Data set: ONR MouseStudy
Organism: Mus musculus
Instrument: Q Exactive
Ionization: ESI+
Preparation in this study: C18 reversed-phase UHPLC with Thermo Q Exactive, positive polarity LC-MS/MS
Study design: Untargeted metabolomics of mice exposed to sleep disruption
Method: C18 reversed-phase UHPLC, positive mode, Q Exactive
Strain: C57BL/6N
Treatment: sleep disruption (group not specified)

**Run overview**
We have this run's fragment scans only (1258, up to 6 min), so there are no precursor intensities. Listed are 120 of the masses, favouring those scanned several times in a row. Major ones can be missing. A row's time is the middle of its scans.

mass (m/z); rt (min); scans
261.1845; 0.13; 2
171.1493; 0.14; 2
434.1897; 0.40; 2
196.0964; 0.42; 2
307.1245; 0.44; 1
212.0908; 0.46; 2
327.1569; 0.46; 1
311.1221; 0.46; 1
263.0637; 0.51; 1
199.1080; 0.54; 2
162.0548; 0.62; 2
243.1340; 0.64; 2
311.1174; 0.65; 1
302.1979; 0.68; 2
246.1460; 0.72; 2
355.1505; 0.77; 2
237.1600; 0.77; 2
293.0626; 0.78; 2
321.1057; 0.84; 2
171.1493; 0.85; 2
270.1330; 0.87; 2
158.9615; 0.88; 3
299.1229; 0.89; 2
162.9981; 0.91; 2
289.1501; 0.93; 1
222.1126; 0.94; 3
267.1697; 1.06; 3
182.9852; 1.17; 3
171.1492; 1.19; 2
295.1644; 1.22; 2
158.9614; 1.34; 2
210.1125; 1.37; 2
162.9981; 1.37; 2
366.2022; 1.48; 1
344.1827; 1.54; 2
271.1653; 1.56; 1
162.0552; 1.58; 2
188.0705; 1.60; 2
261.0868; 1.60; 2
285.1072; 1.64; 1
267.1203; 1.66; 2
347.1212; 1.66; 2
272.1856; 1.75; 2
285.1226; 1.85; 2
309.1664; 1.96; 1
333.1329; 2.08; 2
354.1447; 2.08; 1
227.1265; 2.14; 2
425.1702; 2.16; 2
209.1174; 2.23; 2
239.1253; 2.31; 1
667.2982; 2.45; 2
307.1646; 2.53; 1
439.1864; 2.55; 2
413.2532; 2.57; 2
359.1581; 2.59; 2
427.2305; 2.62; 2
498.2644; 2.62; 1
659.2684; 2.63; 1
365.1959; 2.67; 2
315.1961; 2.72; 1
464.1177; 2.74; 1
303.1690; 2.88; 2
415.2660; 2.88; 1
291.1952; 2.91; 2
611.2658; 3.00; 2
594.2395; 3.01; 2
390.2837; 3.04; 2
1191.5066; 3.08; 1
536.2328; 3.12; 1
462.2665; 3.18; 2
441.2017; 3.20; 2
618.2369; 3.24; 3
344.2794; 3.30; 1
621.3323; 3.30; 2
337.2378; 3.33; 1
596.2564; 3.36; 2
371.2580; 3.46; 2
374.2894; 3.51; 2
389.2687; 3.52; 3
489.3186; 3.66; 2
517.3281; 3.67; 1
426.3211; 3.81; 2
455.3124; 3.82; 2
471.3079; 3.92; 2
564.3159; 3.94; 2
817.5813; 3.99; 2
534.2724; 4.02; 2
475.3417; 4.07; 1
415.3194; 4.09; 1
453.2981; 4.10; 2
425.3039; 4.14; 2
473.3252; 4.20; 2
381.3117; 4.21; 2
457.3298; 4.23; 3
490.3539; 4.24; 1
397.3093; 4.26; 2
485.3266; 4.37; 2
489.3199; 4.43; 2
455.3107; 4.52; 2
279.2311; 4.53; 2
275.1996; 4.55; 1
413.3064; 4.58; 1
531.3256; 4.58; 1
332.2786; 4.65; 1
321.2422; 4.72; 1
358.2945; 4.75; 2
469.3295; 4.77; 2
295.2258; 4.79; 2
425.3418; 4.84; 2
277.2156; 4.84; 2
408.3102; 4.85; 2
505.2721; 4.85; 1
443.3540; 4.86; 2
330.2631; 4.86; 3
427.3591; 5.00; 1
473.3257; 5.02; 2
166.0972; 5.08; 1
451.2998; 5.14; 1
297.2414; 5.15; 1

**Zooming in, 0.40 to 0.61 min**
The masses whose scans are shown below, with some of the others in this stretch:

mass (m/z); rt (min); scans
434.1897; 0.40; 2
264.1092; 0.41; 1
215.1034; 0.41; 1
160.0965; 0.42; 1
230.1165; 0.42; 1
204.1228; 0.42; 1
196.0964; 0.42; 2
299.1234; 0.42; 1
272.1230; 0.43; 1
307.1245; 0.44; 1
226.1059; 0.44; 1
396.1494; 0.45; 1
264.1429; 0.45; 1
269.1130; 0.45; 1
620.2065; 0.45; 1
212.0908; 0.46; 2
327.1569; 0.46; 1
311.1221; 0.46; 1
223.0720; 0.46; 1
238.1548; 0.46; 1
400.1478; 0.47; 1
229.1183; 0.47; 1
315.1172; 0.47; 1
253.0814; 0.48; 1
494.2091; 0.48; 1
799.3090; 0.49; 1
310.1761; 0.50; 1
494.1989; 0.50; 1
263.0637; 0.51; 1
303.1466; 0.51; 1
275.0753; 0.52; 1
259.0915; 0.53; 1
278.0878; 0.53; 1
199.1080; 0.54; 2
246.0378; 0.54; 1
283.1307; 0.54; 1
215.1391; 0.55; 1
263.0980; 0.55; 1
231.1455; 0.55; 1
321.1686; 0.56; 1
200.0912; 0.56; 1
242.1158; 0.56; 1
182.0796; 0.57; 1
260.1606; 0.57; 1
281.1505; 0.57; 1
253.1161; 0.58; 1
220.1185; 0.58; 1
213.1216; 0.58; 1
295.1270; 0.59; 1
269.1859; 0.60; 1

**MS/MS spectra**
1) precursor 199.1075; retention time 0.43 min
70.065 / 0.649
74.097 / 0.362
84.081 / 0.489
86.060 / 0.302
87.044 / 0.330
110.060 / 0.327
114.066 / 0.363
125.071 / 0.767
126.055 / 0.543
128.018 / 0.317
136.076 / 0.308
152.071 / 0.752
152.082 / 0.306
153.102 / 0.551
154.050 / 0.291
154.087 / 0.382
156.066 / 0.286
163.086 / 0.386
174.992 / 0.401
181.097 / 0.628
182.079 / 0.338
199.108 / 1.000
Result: The ion is C9H15N2O3+.
Assigned peaks:
  70.065: C4H8N+
  74.097: C4H12N+
  84.081: C5H10N+
  86.060: C4H8NO+
  87.044: C4H7O2+
  110.060: C6H8NO+ (C3H7NO2 lost)
  125.071: C6H9N2O+ (C3H6O2 lost)
  126.055: C6H8NO2+ (C3H7NO lost)
  136.076: C8H10NO+ (CH5NO2 lost)
  152.071: C8H10NO2+ (CH5NO lost)
  153.102: C8H13N2O+ (CH2O2 lost)
  154.050: C7H8NO3+ (C2H7N lost)
  154.087: C8H12NO2+ (CH3NO lost)
  156.066: C7H10NO3+ (C2H5N lost)
  163.086: C9H11N2O+ (2 H2O lost)
  181.097: C9H13N2O2+ (H2O lost)
  199.108: precursor

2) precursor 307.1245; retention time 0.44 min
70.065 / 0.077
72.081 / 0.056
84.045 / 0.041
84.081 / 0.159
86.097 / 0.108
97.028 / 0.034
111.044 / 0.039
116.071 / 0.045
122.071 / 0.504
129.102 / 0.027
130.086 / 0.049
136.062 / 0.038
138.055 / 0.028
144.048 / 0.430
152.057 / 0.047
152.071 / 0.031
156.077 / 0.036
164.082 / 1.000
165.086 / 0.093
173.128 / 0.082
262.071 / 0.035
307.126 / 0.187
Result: Low-mass fragments fit 86.097 C5H12N+, 84.081 C5H10N+, 72.081 C4H10N+, 70.065 C4H8N+. Commonly read as 84.081 (lysine or pipecolate immonium), though other structures fit. No formula scored well. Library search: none.

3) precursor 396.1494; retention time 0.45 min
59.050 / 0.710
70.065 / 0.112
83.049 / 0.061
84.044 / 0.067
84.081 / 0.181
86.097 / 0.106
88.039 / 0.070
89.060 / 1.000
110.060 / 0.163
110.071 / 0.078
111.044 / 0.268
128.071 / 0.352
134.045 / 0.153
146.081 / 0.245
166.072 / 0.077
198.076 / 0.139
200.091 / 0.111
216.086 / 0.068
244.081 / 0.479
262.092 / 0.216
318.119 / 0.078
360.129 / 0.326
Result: C15H26NO11+; most likely C15H25NO11 as [M+H]+. No structure assigned.
Assigned peaks:
  59.050: C3H7O+
  70.065: C4H8N+
  83.049: C5H7O+
  84.044: C4H6NO+
  84.081: C5H10N+
  86.097: C5H12N+
  88.039: C3H6NO2+
  89.060: C4H9O2+
  110.060: C6H8NO+
  111.044: C6H7O2+
  128.071: C6H10NO2+
  134.045: C4H8NO4+
  146.081: C6H12NO3+
  198.076: C9H12NO4+
  200.091: C9H14NO4+
  216.086: C9H14NO5+
  244.081: C10H14NO6+
  262.092: C10H16NO7+
  318.119: C13H20NO8+ (C2H6O3 lost)
  360.129: C15H22NO9+ (2 H2O lost)

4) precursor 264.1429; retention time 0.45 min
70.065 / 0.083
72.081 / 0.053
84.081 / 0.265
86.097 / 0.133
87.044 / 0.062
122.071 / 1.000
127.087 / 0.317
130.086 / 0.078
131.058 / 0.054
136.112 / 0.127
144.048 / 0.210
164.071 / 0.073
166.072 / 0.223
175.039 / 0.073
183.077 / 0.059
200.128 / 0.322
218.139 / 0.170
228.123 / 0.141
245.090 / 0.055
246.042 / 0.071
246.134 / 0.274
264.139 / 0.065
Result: The ion is C11H22NO6+. This scan alone may not settle the call.

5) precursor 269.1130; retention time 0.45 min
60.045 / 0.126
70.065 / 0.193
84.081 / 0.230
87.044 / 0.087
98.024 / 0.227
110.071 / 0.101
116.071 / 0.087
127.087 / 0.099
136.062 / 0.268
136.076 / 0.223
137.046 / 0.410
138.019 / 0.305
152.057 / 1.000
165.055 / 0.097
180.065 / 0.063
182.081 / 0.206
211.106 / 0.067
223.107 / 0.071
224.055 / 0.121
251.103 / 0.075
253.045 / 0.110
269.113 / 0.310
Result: The ion is C12H17N2O5+.

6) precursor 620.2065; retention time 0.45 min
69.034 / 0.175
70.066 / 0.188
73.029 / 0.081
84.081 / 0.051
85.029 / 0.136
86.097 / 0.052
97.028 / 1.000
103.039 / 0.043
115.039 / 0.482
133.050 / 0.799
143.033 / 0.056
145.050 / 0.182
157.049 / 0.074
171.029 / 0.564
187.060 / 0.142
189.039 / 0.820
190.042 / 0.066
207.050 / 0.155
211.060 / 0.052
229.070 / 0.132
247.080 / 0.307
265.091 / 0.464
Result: C22H38NO19+; most likely C22H34O19 as [M+NH4]+. No structure assigned.
Assigned peaks:
  69.034: C4H5O+
  73.029: C3H5O2+
  85.029: C4H5O2+
  97.028: C5H5O2+
  103.039: C4H7O3+
  115.039: C5H7O3+
  133.050: C5H9O4+
  143.033: C6H7O4+
  145.050: C6H9O4+
  157.049: C7H9O4+
  171.029: C7H7O5+
  187.060: C8H11O5+
  189.039: C7H9O6+
  207.050: C7H11O7+
  211.060: C10H11O5+
  229.070: C10H13O6+
  247.080: C10H15O7+
  265.091: C10H17O8+
Candidates for C22H34O19 [M+NH4]+, with the chance of each:
  43% Ribocitrin, O=C(O)CCC(CC(=O)O)(OC1OC(CO)C(OC2OC(CO)C(O)C2OC2OC(CO)C(O)C2O)C1O)C(=O)O
  11% O=C(O)CCC(CC(=O)O)(OC1OC(CO)C(OC2OC(CO)C(O)C2O)C1OC1OC(CO)C(O)C1O)C(=O)O
  46% something else

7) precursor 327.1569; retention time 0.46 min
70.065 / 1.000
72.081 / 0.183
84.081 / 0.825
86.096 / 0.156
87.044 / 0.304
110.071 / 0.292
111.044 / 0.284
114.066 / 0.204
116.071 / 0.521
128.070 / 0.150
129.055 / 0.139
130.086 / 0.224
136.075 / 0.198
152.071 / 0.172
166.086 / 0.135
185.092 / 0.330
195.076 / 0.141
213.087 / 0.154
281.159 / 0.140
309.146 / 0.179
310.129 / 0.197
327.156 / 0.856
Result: Mass differences fit H2O to 309.146. Low-mass fragments fit 116.071 C5H10NO2+, 111.044 C6H7O2+, 87.044 C4H7O2+, 86.096 C5H12N+, 84.081 C5H10N+, 72.081 C4H10N+, 70.065 C4H8N+. Commonly read as 86.096 (leucine or isoleucine immonium), 84.081 (lysine or pipecolate immonium), 70.065 (proline immonium), though other structures fit. No formula scored well. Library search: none.

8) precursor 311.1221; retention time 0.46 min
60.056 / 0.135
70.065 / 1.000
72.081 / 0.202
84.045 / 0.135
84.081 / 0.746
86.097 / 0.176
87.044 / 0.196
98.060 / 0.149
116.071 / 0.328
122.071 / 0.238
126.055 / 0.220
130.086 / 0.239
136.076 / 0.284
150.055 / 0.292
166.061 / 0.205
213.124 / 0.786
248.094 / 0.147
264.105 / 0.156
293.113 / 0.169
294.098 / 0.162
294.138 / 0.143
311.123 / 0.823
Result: Ion formula probably C12H20N2NaO6+. This ion alone may not settle the call.
Assigned peaks:
  70.065: C4H8N+
  72.081: C4H10N+
  84.045: C4H6NO+
  84.081: C5H10N+
  86.097: C5H12N+
  87.044: C4H7O2+
  98.060: C5H8NO+
  116.071: C5H10NO2+
  126.055: C6H8NO2+
  130.086: C6H12NO2+
  136.076: C8H10NO+
  150.055: C8H8NO2+
  213.124: C10H17N2O3+ (C2H3NaO3 lost)
  311.123: precursor

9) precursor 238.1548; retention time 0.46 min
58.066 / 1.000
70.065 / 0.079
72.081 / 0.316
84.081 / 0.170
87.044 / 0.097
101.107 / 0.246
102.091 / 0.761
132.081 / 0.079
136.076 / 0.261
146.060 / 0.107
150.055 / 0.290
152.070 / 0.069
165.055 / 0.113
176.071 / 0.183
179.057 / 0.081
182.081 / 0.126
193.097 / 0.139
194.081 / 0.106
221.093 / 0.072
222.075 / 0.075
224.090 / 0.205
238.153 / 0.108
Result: The ion is C12H20N3O2+.
Assigned peaks:
  58.066: C3H8N+
  70.065: C4H8N+
  72.081: C4H10N+
  84.081: C5H10N+
  87.044: C4H7O2+
  101.107: C5H13N2+
  102.091: C5H12NO+
  132.081: C9H10N+
  136.076: C8H10NO+
  146.060: C9H8NO+
  150.055: C8H8NO2+ (C4H12N2 lost)
  152.070: C8H10NO2+ (C4H10N2 lost)
  193.097: C10H13N2O2+ (C2H7N lost)
  238.153: precursor

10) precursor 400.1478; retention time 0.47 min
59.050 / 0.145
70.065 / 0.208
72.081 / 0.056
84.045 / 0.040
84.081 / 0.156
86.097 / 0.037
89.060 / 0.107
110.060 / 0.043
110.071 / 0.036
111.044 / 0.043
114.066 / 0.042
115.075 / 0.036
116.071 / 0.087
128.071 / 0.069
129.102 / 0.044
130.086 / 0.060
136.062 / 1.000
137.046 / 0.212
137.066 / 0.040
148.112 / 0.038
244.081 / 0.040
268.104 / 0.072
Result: C15H22N5O8+; most likely C15H21N5O8 as [M+H]+. No structure assigned.
Assigned peaks:
  59.050: C3H7O+
  70.065: C4H8N+
  72.081: C4H10N+
  84.081: C5H10N+
  89.060: C4H9O2+
  110.060: C6H8NO+
  111.044: C6H7O2+
  114.066: C4H8N3O+
  116.071: C5H10NO2+
  128.071: C6H10NO2+
  129.102: C6H13N2O+
  130.086: C6H12NO2+
  136.062: C5H6N5+
  137.046: C5H5N4O+
  268.104: C10H14N5O4+
Candidates for C15H21N5O8 [M+H]+, with the chance of each:
  15% Nc1ncnc2c1ncn2C1OC(COC2OC(CO)C(O)C2O)C(O)C1O
  11% Nc1ncnc2c1ncn2C1OC(CO)C(O)C1OC1OC(CO)C(O)C1O
  4% Nc1ncnc2c1ncn2C1OC(CO)C(OC2OC(CO)C(O)C2O)C1O
  4% Nc1ncnc2c1ncn2C1OC(COC2OCC(O)C(O)C2O)C(O)C1O
  3% OCC1OC(Nc2ncnc3c2ncn3C2OC(CO)C(O)C2O)C(O)C1O
  63% something else

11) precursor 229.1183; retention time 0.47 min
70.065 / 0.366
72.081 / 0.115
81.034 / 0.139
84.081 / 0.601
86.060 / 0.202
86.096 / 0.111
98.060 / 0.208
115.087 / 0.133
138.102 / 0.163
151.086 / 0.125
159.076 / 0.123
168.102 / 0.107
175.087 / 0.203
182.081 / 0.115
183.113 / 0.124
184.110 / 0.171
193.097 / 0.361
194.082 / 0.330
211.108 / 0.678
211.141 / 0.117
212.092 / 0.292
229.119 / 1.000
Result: The ion is C10H17N2O4+.
Assigned peaks:
  70.065: C4H8N+
  72.081: C4H10N+
  81.034: C5H5O+
  84.081: C5H10N+
  86.060: C4H8NO+
  86.096: C5H12N+
  98.060: C5H8NO+
  115.087: C5H11N2O+
  151.086: C8H11N2O+ (C2H6O3 lost)
  159.076: C6H11N2O3+ (C4H6O lost)
  168.102: C9H14NO2+ (CH3NO2 lost)
  175.087: C10H11N2O+ (3 H2O lost)
  182.081: C9H12NO3+ (CH5NO lost)
  183.113: C9H15N2O2+ (CH2O2 lost)
  193.097: C10H13N2O2+ (2 H2O lost)
  194.082: C10H12NO3+ (H2O + NH3 lost)
  211.108: C10H15N2O3+ (H2O lost)
  212.092: C10H14NO4+ (NH3 lost)
  229.119: precursor

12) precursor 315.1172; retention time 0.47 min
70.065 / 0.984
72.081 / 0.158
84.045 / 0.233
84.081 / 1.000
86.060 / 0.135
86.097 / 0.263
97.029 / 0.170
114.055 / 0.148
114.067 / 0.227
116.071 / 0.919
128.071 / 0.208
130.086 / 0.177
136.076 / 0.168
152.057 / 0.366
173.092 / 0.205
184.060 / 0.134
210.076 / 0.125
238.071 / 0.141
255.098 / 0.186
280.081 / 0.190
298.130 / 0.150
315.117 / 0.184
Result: The ion is C13H19N2O7+. This ion alone may not settle the call.
Assigned peaks:
  70.065: C4H8N+
  72.081: C4H10N+
  84.045: C4H6NO+
  84.081: C5H10N+
  86.060: C4H8NO+
  86.097: C5H12N+
  97.029: C5H5O2+
  114.055: C5H8NO2+
  116.071: C5H10NO2+
  128.071: C6H10NO2+
  130.086: C6H12NO2+
  136.076: C8H10NO+
  173.092: C7H13N2O3+
  184.060: C8H10NO4+
  210.076: C10H12NO4+
  238.071: C11H12NO5+ (C2H7NO2 lost)
  255.098: C11H15N2O5+ (C2H4O2 lost)
  280.081: C13H14NO6+ (H2O + NH3 lost)
  315.117: precursor

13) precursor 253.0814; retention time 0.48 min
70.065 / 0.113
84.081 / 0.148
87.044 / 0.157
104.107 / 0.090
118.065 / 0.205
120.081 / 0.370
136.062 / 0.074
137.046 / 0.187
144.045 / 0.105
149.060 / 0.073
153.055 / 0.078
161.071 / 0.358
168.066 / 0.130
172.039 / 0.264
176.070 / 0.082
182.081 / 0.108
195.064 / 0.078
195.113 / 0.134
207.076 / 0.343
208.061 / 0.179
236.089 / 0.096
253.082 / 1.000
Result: C11H13N2O5+; most likely C11H12N2O5 as [M+H]+. No structure assigned.
Assigned peaks:
  70.065: C4H8N+
  84.081: C5H10N+
  87.044: C4H7O2+
  118.065: C8H8N+
  120.081: C8H10N+
  144.045: C9H6NO+
  149.060: C9H9O2+
  153.055: C8H9O3+
  161.071: C9H9N2O+ (C2H4O4 lost)
  168.066: C8H10NO3+ (C3H3NO2 lost)
  172.039: C10H6NO2+
  176.070: C10H10NO2+ (CH3NO3 lost)
  182.081: C9H12NO3+ (C2HNO2 lost)
  195.064: C10H11O4+ (CH2N2O lost)
  207.076: C10H11N2O3+ (CH2O2 lost)
  208.061: C10H10NO4+ (CH3NO lost)
  253.082: precursor

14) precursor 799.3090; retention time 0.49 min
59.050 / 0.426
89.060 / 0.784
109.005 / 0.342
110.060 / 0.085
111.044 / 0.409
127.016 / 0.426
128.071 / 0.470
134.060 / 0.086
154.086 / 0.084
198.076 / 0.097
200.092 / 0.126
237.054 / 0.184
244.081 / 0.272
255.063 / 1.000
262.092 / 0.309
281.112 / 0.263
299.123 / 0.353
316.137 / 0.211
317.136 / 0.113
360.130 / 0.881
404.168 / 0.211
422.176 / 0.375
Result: Low-mass fragments fit 111.044 C6H7O2+, 89.060 C4H9O2+, 59.050 C3H7O+. Commonly read as 89.060 (polyethylene glycol unit), though other structures fit. No formula scored well. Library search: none.

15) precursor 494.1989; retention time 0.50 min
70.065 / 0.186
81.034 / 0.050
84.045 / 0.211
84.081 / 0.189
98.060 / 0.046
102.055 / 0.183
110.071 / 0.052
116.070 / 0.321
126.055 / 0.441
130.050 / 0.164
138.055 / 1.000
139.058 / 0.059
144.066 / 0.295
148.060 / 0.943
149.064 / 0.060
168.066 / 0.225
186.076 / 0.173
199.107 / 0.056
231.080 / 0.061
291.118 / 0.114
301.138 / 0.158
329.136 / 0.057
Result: Tentatively CC(=O)NC1C(O)OC(CO)C(O)C1OC(C)C(=O)NC(C)C(=O)NC(CCC(=O)O)C(=O)O or a related isomer (C19H31N3O12, [M+H]+).
Assigned peaks:
  70.065: C4H8N+
  81.034: C5H5O+
  84.045: C4H6NO+
  84.081: C5H10N+
  98.060: C5H8NO+
  102.055: C4H8NO2+
  110.071: C5H8N3+
  116.070: C5H10NO2+
  126.055: C6H8NO2+
  130.050: C5H8NO3+
  138.055: C7H8NO2+
  144.066: C6H10NO3+
  148.060: C5H10NO4+
  168.066: C8H10NO3+
  186.076: C8H12NO4+
  199.107: C9H15N2O3+
  231.080: C17H11O+
  291.118: C11H19N2O7+
  301.138: C13H21N2O6+
  329.136: C14H21N2O7+

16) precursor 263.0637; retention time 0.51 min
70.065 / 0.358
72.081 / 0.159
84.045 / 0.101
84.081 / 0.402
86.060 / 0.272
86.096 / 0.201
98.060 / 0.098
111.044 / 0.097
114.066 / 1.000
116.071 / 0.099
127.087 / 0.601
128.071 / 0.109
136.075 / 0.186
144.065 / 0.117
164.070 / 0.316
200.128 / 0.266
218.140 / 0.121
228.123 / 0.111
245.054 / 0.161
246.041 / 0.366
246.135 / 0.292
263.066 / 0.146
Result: Mass differences fit H2O to 245.054. Low-mass fragments fit 144.065 C6H10NO3+, 128.071 C6H10NO2+, 116.071 C5H10NO2+, 86.060 C4H8NO+, 84.081 C5H10N+, 84.045 C4H6NO+, 72.081 C4H10N+, 70.065 C4H8N+. Commonly read as 84.081 (lysine or pipecolate immonium), 70.065 (proline immonium), though other structures fit. No formula scored well. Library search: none.

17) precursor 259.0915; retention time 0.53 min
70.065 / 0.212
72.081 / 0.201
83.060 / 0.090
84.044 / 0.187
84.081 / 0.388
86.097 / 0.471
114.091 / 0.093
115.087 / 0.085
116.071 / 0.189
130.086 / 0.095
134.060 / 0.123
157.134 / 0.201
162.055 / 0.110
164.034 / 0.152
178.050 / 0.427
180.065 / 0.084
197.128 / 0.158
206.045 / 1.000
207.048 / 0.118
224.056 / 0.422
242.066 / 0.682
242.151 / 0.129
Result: The ion is C10H15N2O6+.
Assigned peaks:
  70.065: C4H8N+
  72.081: C4H10N+
  83.060: C4H7N2+
  84.044: C4H6NO+
  84.081: C5H10N+
  86.097: C5H12N+
  114.091: C6H12NO+
  115.087: C5H11N2O+
  116.071: C5H10NO2+
  130.086: C6H12NO2+
  134.060: C8H8NO+
  162.055: C9H8NO2+
  164.034: C8H6NO3+
  178.050: C9H8NO3+
  180.065: C9H10NO3+ (CH5NO3 lost)
  206.045: C10H8NO4+ (2 H2O + NH3 lost)
  224.056: C10H10NO5+ (H2O + NH3 lost)
  242.066: C10H12NO6+ (NH3 lost)

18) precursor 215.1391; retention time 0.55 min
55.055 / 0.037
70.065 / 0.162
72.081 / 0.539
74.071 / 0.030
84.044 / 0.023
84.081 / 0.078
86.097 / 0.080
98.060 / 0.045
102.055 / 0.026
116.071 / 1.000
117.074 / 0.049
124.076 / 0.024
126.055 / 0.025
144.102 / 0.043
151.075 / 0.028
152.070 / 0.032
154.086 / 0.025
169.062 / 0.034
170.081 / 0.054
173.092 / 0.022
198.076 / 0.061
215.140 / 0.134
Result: [M+H]+ of C10H18N2O3. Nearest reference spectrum Valylproline, C1CC(C(=O)O)N(C(=O)C(N)C(C)C)C1; the fit is partial, so an isomer is as likely.
Assigned peaks:
  55.055: C4H7+
  70.065: C4H8N+
  72.081: C4H10N+
  84.044: C4H6NO+
  84.081: C5H10N+
  86.097: C5H12N+
  116.071: C5H10NO2+ (C5H9NO lost)
  152.070: C8H10NO2+
  170.081: C8H12NO3+ (C2H7N lost)
  215.140: precursor

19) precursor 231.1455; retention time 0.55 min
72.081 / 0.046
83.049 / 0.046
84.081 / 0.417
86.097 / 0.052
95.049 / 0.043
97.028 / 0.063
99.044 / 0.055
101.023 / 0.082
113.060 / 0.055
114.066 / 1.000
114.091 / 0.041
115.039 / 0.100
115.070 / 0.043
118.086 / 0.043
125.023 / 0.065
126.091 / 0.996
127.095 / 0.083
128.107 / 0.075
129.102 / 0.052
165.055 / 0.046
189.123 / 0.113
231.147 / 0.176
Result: C9H19N4O3+; most likely C9H18N4O3 as [M+H]+. No structure assigned.
Assigned peaks:
  72.081: C4H10N+
  83.049: C5H7O+
  84.081: C5H10N+
  86.097: C5H12N+
  95.049: C6H7O+
  97.028: C5H5O2+
  99.044: C5H7O2+
  101.023: C4H5O3+
  113.060: C6H9O2+
  114.066: C4H8N3O+
  114.091: C6H12NO+
  115.039: C5H7O3+
  118.086: C5H12NO2+
  125.023: C6H5O3+
  126.091: C7H12NO+
  128.107: C7H14NO+
  129.102: C6H13N2O+
  189.123: C8H17N2O3+ (CH2N2 lost)
  231.147: precursor
Candidates for C9H18N4O3 [M+H]+, with the chance of each:
  11% CC(C)C(NC(=O)CN(C)C(=N)N)C(=O)O
  7% 2-acetamido-6-(diaminomethylideneamino)hexanoic acid, CC(=O)NC(CCCCN=C(N)N)C(=O)O
  3% CC(NC(=N)N)C(=O)NC(C(=O)O)C(C)C (in silico)
  79% something else

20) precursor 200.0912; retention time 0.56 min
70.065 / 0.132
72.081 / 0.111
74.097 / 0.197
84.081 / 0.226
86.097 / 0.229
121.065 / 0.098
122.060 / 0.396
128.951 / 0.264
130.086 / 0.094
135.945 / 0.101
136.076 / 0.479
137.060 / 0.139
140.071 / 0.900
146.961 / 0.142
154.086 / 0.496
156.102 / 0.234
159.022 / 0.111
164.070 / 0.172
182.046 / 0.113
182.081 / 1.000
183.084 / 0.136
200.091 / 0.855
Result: The ion is C9H14NO4+.
Assigned peaks:
  70.065: C4H8N+
  72.081: C4H10N+
  84.081: C5H10N+
  86.097: C5H12N+
  121.065: C8H9O+ (CH5NO3 lost)
  122.060: C7H8NO+ (C2H6O3 lost)
  130.086: C6H12NO2+ (C3H2O2 lost)
  136.076: C8H10NO+ (CH2O2 + H2O lost)
  137.060: C8H9O2+ (CH5NO2 lost)
  140.071: C7H10NO2+ (C2H4O2 lost)
  154.086: C8H12NO2+ (CH2O2 lost)
  156.102: C8H14NO2+ (CO2 lost)
  164.070: C9H10NO2+ (2 H2O lost)
  182.081: C9H12NO3+ (H2O lost)
  200.091: precursor

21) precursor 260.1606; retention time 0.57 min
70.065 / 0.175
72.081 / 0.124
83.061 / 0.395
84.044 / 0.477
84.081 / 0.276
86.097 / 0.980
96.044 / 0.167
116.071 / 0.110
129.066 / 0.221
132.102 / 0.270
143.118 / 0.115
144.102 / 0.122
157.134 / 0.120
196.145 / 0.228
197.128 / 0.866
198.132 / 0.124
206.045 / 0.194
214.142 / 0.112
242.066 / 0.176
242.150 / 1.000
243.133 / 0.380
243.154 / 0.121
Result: C11H22N3O4+; most likely C11H21N3O4 as [M+H]+. No structure assigned.
Assigned peaks:
  70.065: C4H8N+
  72.081: C4H10N+
  83.061: C4H7N2+
  84.044: C4H6NO+
  84.081: C5H10N+
  86.097: C5H12N+
  96.044: C5H6NO+
  116.071: C5H10NO2+
  129.066: C5H9N2O2+
  132.102: C6H14NO2+
  143.118: C7H15N2O+
  144.102: C7H14NO2+
  157.134: C8H17N2O+
  196.145: C10H18N3O+ (CH2O2 + H2O lost)
  197.128: C10H17N2O2+ (CH5NO2 lost)
  242.150: C11H20N3O3+ (H2O lost)
  243.133: C11H19N2O4+ (NH3 lost)
Candidates for C11H21N3O4 [M+H]+, with the chance of each:
  10% Gln-Ile, CCC(C)C(NC(=O)C(N)CCC(N)=O)C(=O)O
  6% Gln-Leu, CC(C)CC(NC(=O)C(N)CCC(N)=O)C(=O)O
  84% something else

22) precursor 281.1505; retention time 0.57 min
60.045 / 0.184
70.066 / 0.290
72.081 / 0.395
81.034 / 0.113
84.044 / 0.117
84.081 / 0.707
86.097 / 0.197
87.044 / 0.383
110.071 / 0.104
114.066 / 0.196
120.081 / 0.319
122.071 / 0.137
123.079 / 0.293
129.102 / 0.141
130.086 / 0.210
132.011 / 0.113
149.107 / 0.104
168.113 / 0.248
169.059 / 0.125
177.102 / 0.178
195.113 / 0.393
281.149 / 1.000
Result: C14H21N2O4+; most likely C14H20N2O4 as [M+H]+. No structure assigned.
Assigned peaks:
  60.045: C2H6NO+
  70.066: C4H8N+
  72.081: C4H10N+
  81.034: C5H5O+
  84.044: C4H6NO+
  84.081: C5H10N+
  86.097: C5H12N+
  87.044: C4H7O2+
  120.081: C8H10N+
  129.102: C6H13N2O+
  130.086: C6H12NO2+
  149.107: C9H13N2+
  177.102: C10H13N2O+
  195.113: C10H15N2O2+ (C4H6O2 lost)
  281.149: precursor

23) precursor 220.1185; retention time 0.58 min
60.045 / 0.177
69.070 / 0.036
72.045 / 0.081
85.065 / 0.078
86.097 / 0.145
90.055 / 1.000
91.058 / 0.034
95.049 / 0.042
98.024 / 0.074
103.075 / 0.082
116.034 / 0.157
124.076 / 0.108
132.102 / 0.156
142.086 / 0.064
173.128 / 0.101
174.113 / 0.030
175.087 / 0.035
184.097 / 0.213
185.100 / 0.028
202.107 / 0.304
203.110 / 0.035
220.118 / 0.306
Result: Tentative: pantothenic acid (C9H17NO5, [M+H]+), CC(C)(CO)C(O)C(=O)NCCC(=O)O, or a close isomer.
Assigned peaks:
  69.070: C5H9+
  72.045: C3H6NO+
  85.065: C5H9O+
  86.097: C5H12N+
  90.055: C3H8NO2+
  95.049: C6H7O+
  98.024: C4H4NO2+
  103.075: C5H11O2+
  116.034: C4H6NO3+
  124.076: C7H10NO+
  142.086: C7H12NO2+ (C2H6O3 lost)
  174.113: C8H16NO3+ (CH2O2 lost)
  184.097: C9H14NO3+ (2 H2O lost)
  202.107: C9H16NO4+ (H2O lost)
  220.118: precursor

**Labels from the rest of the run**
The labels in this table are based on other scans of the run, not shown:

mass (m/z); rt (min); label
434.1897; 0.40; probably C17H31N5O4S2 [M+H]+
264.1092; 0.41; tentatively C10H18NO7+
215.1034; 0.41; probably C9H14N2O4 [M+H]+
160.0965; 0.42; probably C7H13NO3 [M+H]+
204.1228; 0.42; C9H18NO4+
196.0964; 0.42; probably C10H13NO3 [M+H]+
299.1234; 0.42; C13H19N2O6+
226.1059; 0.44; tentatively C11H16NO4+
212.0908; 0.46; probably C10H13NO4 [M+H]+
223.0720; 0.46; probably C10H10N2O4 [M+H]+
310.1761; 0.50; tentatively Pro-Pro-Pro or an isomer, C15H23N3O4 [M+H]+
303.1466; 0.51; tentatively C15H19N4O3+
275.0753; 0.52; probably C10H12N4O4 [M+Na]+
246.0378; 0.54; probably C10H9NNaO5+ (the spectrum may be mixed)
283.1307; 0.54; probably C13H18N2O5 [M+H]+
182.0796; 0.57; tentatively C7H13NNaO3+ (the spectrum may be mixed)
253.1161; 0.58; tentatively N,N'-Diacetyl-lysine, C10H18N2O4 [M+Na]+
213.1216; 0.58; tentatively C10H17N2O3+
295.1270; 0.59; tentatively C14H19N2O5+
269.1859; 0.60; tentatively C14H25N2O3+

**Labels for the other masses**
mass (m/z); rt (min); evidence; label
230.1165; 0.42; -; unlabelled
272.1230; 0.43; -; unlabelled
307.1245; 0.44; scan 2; unlabelled
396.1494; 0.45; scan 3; probably C15H25NO11 [M+H]+
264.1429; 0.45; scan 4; probably C11H22NO6+
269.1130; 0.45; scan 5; probably C12H17N2O5+
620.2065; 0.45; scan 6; probably C22H34O19 [M+NH4]+
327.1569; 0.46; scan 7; unlabelled
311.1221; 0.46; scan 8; tentatively C12H20N2NaO6+
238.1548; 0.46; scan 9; C12H20N3O2+
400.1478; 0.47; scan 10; probably C15H21N5O8 [M+H]+
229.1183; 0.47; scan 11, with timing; probably [M+NH4]+ of the molecule that gives 212.0908 (C10H13NO4)
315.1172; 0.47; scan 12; probably C13H19N2O7+
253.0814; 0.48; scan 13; probably C11H12N2O5 [M+H]+
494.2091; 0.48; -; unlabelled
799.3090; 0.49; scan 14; unlabelled
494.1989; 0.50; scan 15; tentatively CC(=O)NC1C(O)OC(CO)C(O)C1OC(C)C(=O)NC(C)C(=O)NC(CCC(=O)O)C(=O)O or an isomer, C19H31N3O12 [M+H]+
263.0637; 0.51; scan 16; unlabelled
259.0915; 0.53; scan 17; C10H15N2O6+
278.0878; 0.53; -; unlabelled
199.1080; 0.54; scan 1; C9H15N2O3+
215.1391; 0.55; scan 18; tentatively Valylproline or an isomer, C10H18N2O3 [M+H]+
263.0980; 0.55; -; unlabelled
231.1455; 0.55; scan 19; probably C9H18N4O3 [M+H]+
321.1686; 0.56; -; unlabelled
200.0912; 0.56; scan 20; C9H14NO4+
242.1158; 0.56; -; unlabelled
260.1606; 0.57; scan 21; probably C11H21N3O4 [M+H]+
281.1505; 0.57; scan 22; probably C14H20N2O4 [M+H]+
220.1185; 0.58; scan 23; tentatively pantothenic acid or an isomer, C9H17NO5 [M+H]+

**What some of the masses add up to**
- At 0.46 min, 2 masses probably come from one molecule, C10H13NO4: 212.0908 [M+H]+ and 229.1183 [M+NH4]+.